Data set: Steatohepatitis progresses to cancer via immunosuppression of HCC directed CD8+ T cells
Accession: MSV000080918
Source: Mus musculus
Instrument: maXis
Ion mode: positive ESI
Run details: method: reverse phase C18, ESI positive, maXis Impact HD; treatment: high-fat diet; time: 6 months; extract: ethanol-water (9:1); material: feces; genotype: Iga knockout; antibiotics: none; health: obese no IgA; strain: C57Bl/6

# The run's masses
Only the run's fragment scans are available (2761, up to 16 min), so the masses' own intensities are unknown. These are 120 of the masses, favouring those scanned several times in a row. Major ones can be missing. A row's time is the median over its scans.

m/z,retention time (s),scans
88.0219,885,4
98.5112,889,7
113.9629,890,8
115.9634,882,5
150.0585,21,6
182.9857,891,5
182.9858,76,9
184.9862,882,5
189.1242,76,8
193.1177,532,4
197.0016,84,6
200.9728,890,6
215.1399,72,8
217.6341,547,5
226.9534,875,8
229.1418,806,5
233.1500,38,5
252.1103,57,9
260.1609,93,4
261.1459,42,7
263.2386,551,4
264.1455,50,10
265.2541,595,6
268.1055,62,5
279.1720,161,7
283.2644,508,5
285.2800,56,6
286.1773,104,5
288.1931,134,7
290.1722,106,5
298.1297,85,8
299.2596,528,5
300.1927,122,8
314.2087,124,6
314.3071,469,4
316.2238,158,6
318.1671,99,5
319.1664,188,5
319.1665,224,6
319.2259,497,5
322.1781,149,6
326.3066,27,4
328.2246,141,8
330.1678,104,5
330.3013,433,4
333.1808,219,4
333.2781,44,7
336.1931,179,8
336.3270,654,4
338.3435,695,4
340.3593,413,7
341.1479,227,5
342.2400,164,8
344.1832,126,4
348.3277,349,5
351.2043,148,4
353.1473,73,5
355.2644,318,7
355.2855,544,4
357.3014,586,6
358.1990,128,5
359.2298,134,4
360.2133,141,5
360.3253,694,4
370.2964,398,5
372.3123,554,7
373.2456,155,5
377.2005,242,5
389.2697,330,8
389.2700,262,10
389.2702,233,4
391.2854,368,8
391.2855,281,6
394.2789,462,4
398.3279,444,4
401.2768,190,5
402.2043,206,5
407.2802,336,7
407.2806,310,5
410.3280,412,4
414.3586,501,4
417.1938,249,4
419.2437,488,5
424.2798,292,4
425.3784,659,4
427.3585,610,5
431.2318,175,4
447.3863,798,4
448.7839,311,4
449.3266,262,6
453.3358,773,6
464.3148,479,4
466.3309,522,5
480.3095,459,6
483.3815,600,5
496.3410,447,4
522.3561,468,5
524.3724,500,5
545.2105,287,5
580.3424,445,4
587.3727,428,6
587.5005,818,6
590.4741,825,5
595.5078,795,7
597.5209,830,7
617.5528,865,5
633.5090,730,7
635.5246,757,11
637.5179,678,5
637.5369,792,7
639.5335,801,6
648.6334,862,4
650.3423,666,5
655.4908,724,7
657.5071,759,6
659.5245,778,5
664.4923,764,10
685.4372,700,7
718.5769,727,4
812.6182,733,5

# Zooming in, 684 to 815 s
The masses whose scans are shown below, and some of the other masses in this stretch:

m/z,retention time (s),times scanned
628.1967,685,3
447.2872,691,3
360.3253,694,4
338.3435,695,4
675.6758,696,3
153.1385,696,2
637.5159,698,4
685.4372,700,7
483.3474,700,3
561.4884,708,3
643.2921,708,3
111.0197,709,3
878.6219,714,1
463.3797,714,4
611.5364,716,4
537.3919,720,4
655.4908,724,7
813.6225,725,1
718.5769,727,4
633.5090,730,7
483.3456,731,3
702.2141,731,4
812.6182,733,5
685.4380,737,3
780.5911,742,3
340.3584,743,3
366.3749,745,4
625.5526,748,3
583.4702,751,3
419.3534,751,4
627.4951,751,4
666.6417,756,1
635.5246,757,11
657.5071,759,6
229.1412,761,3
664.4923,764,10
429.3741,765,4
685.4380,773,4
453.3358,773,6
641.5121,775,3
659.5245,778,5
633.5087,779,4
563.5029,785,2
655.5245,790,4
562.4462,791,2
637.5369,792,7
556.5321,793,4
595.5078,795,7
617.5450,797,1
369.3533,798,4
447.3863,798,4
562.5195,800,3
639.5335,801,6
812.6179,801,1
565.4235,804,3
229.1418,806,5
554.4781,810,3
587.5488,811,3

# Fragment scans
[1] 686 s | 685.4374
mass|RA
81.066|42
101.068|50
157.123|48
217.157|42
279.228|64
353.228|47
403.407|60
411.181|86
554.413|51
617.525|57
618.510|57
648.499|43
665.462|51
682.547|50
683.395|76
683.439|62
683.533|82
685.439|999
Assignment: Composition C42H63NaO4P+; not identified further. This ion alone may not settle the call.

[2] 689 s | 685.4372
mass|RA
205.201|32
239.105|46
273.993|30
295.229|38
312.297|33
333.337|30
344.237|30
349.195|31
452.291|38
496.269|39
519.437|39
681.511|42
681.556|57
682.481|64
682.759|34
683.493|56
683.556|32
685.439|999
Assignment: Composition C42H63NaO4P+; not identified further. This ion alone may not settle the call.

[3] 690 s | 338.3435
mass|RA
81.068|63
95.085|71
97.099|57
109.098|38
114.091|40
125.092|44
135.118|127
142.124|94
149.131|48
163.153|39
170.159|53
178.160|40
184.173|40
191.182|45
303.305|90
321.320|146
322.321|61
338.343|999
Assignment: Composition C22H44NO+; not identified further.

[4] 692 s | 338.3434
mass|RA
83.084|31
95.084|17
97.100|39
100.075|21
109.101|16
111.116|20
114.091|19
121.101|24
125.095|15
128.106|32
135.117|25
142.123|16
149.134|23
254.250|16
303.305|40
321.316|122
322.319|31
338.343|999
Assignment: Composition C22H44NO+; not identified further.
Assigned peaks: 97.100: C7H13+ | 109.101: C8H13+ | 111.116: C8H15+ | 114.091: C6H12NO+ | 121.101: C9H13+ | 125.095: C8H13O+ | 128.106: C7H14NO+ | 135.117: C10H15+ | 142.123: C8H16NO+ | 303.305: C22H39+ (H2O + NH3 lost) | 321.316: C22H41O+ (NH3 lost) | 338.343: precursor

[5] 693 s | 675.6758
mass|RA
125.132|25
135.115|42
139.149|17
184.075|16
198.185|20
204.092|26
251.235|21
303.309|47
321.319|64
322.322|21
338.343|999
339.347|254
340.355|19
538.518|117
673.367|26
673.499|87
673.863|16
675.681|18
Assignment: Composition C44H87N2O2+; not identified further.
Assigned peaks: 338.343: C22H44NO+ | 675.681: precursor

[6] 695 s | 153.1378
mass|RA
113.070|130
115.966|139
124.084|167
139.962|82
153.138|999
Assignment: Tentative composition C9H17N2+. This scan alone may not settle the call.

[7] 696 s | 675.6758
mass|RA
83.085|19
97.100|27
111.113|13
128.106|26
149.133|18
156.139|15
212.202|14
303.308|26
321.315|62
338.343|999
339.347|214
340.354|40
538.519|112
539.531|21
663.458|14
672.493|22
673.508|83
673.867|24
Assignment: Possibly a dimer of the ion at 338.343. Ranked ion formulas (unconfirmed): C44H87N2O2+, score 0.22.

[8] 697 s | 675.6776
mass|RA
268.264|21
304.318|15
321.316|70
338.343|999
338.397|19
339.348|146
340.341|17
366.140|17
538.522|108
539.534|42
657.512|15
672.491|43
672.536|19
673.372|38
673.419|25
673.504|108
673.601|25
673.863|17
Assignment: Tentative composition C44H87N2O2+.
Assigned peaks: 321.316: C22H41O+ | 338.343: C22H44NO+

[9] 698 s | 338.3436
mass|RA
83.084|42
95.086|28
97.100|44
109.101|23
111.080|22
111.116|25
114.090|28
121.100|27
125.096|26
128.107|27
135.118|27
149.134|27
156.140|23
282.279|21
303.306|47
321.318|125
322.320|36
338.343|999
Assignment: Composition C22H44NO+; not identified further. This scan alone may not settle the call.

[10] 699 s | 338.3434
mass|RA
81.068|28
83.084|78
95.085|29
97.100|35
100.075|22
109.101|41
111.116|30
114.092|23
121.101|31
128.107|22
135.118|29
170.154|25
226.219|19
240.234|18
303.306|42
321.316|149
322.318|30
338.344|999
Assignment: Likely formula C22H43NO ([M+H]+, ion C22H44NO+). Likely class: Fatty Acyls.
Assigned peaks: 95.085: C7H11+ | 100.075: C5H10NO+ | 109.101: C8H13+ | 114.092: C6H12NO+ | 121.101: C9H13+ | 128.107: C7H14NO+ | 170.154: C10H20NO+ | 303.306: C22H39+ (H2O + NH3 lost) | 321.316: C22H41O+ (NH3 lost) | 338.344: precursor

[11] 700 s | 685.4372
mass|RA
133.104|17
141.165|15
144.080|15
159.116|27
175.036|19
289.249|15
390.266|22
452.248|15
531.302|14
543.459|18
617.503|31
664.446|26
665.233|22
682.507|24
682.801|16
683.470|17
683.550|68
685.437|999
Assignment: Tentative composition C42H63NaO4P+. This ion alone may not settle the call.

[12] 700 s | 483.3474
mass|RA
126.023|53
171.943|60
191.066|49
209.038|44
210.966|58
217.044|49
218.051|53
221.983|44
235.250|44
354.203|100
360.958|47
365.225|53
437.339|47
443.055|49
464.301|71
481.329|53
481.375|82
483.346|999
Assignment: Tentative composition C31H47O4+.

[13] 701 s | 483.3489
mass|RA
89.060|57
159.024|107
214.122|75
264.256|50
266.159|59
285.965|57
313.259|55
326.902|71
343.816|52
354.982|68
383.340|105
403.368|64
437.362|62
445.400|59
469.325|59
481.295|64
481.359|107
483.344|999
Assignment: Small ions: 89.060 C4H9O2+.

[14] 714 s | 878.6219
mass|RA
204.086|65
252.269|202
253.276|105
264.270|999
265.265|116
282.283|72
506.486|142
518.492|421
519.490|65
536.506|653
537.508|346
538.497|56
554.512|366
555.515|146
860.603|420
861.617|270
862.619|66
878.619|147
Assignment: A weak lead: Hex2Cer 34:1;O3, C46H87NO14, [M+H]+.
Assigned peaks: 204.086: C8H14NO5+ | 252.269: C17H34N+ | 264.270: C18H34N+ | 518.492: C34H64NO2+ | 536.506: C34H66NO3+ | 554.512: C34H68NO4+ | 861.617: C46H87NO13+• | 878.619: precursor

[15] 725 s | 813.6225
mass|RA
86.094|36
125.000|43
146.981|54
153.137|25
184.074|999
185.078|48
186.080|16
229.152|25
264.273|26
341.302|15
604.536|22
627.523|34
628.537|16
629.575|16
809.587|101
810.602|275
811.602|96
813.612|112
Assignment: Probably PC 38:3, C46H86NO8P, as [M+H]+. The selected precursor is its M+1 isotope peak.

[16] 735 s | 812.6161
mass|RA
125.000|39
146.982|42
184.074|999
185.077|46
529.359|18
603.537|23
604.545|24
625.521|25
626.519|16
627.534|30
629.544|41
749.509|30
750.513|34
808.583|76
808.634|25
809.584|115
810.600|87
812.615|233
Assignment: Likely formula C46H86NO8P ([M+H]+, ion C46H87NO8P+).
Assigned peaks: 184.074: C5H15NO4P+ | 812.615: precursor

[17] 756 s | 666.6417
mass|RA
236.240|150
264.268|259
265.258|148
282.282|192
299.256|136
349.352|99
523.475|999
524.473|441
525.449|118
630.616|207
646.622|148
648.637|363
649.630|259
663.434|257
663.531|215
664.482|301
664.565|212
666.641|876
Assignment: Composition C42H84NO4+; not identified further.

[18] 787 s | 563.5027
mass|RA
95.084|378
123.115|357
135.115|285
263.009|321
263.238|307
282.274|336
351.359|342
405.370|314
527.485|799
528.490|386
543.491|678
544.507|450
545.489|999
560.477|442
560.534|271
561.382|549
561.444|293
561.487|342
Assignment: Tentative composition C36H67O4+. This scan alone may not settle the call.

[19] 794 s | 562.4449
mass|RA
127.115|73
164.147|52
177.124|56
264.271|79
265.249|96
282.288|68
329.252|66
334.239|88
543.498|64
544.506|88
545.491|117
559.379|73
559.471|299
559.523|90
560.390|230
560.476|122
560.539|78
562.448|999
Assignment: Unassigned.

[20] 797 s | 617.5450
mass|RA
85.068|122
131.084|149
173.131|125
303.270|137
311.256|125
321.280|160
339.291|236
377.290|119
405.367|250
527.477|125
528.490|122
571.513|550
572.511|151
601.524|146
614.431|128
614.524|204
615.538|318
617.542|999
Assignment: No annotation.

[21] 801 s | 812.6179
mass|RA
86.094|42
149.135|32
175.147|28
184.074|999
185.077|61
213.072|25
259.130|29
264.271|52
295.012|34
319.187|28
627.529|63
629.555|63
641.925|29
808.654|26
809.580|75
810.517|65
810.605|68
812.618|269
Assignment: Fragments are those of a phosphatidylcholine. Mass fits PC 38:3, C46H86NO8P, as [M+H]+.

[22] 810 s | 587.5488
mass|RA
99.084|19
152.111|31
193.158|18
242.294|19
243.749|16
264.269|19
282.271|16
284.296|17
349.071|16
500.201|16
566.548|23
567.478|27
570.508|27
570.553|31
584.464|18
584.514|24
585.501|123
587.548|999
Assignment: Tentative composition C36H72N2NaO2+. This ion alone may not settle the call.

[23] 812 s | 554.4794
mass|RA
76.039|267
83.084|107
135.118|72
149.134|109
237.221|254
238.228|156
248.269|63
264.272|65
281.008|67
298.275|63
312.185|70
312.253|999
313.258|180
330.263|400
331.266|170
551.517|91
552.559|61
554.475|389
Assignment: Likely formula C33H63NO5 ([M+H]+, ion C33H64NO5+).
Candidates for C33H63NO5 [M+H]+, with the chance of each: Topostin B-553, CCCCCCCCCCCCCC(CC(=O)NCC(=O)O)OC(=O)CCCCCCCCCCCC(C)C, p=21% | 2-(9-tetradecanoyloxyheptadecanoylamino)acetic acid, CCCCCCCCCCCCCC(=O)OC(CCCCCCCC)CCCCCCCC(=O)NCC(=O)O, p=6% | 2-(9-undecanoyloxyicosanoylamino)acetic acid, CCCCCCCCCCCC(CCCCCCCC(=O)NCC(=O)O)OC(=O)CCCCCCCCCC, p=6% | 2-(9-decanoyloxyhenicosanoylamino)acetic acid, CCCCCCCCCCCCC(CCCCCCCC(=O)NCC(=O)O)OC(=O)CCCCCCCCC, p=4% | 2-(7-icosanoyloxyundecanoylamino)acetic acid, CCCCCCCCCCCCCCCCCCCC(=O)OC(CCCC)CCCCCC(=O)NCC(=O)O, p=4% | not listed, p=59%
Assigned peaks: 76.039: C2H6NO2+ | 237.221: C16H29O+ | 298.275: C18H36NO2+ | 312.253: C18H34NO3+ | 330.263: C18H36NO4+ | 554.475: precursor

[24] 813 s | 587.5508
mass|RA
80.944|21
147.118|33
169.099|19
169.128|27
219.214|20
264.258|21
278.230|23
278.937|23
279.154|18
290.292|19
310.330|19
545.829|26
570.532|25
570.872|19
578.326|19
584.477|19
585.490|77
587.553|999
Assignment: Tentative composition C36H72N2NaO2+. This ion alone may not settle the call.

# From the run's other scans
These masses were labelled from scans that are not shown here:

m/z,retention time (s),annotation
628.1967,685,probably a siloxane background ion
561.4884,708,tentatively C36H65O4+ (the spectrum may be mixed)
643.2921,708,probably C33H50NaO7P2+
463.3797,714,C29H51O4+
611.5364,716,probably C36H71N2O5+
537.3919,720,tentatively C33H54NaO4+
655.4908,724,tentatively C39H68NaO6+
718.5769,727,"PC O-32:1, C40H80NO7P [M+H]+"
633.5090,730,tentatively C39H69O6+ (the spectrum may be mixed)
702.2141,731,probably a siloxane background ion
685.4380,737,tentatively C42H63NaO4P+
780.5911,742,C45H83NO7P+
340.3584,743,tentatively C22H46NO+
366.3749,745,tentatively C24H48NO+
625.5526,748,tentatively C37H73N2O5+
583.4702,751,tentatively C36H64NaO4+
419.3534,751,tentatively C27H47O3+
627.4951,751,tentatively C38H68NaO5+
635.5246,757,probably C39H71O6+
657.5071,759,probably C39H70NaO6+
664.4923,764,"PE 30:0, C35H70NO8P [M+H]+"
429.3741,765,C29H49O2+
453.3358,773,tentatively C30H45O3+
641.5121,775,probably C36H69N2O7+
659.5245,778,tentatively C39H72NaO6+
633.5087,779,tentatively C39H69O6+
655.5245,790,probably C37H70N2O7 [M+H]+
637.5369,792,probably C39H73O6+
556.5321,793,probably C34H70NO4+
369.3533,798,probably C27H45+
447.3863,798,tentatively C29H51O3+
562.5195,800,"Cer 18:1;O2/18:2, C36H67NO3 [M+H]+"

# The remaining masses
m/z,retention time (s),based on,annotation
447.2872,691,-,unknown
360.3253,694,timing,probably [M+Na]+ of the molecule that gives 338.3435 (C22H43NO)
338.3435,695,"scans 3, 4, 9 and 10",probably C22H43NO [M+H]+
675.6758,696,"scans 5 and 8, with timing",probably [2M+H]+ of the molecule that gives 338.3435 (C22H43NO)
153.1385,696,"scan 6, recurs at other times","tentatively C9H17N2+ (perhaps background, or a peak's tail)"
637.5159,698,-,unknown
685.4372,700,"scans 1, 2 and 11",probably C42H63NaO4P+
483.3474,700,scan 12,tentatively C31H47O4+
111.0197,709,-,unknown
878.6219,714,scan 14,"tentatively Hex2Cer 34:1;O3, C46H87NO14 [M+H]+"
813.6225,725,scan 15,perhaps an isotope peak of C46H87NO8P+
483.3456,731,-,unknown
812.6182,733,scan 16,probably C46H86NO8P [M+H]+
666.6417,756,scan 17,probably C42H84NO4+
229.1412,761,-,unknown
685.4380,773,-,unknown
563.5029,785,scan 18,tentatively C36H67O4+
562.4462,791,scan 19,unknown
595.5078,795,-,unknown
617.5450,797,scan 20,unknown
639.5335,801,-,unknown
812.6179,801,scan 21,"PC 38:3, C46H86NO8P [M+H]+"
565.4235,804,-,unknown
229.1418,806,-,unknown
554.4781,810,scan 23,probably C33H63NO5 [M+H]+
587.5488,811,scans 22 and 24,tentatively C36H72N2NaO2+

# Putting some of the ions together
- At 695 s, 3 masses probably come from one molecule, C22H43NO: 338.3435 [M+H]+, 360.3253 [M+Na]+ and 675.6758 [2M+H]+.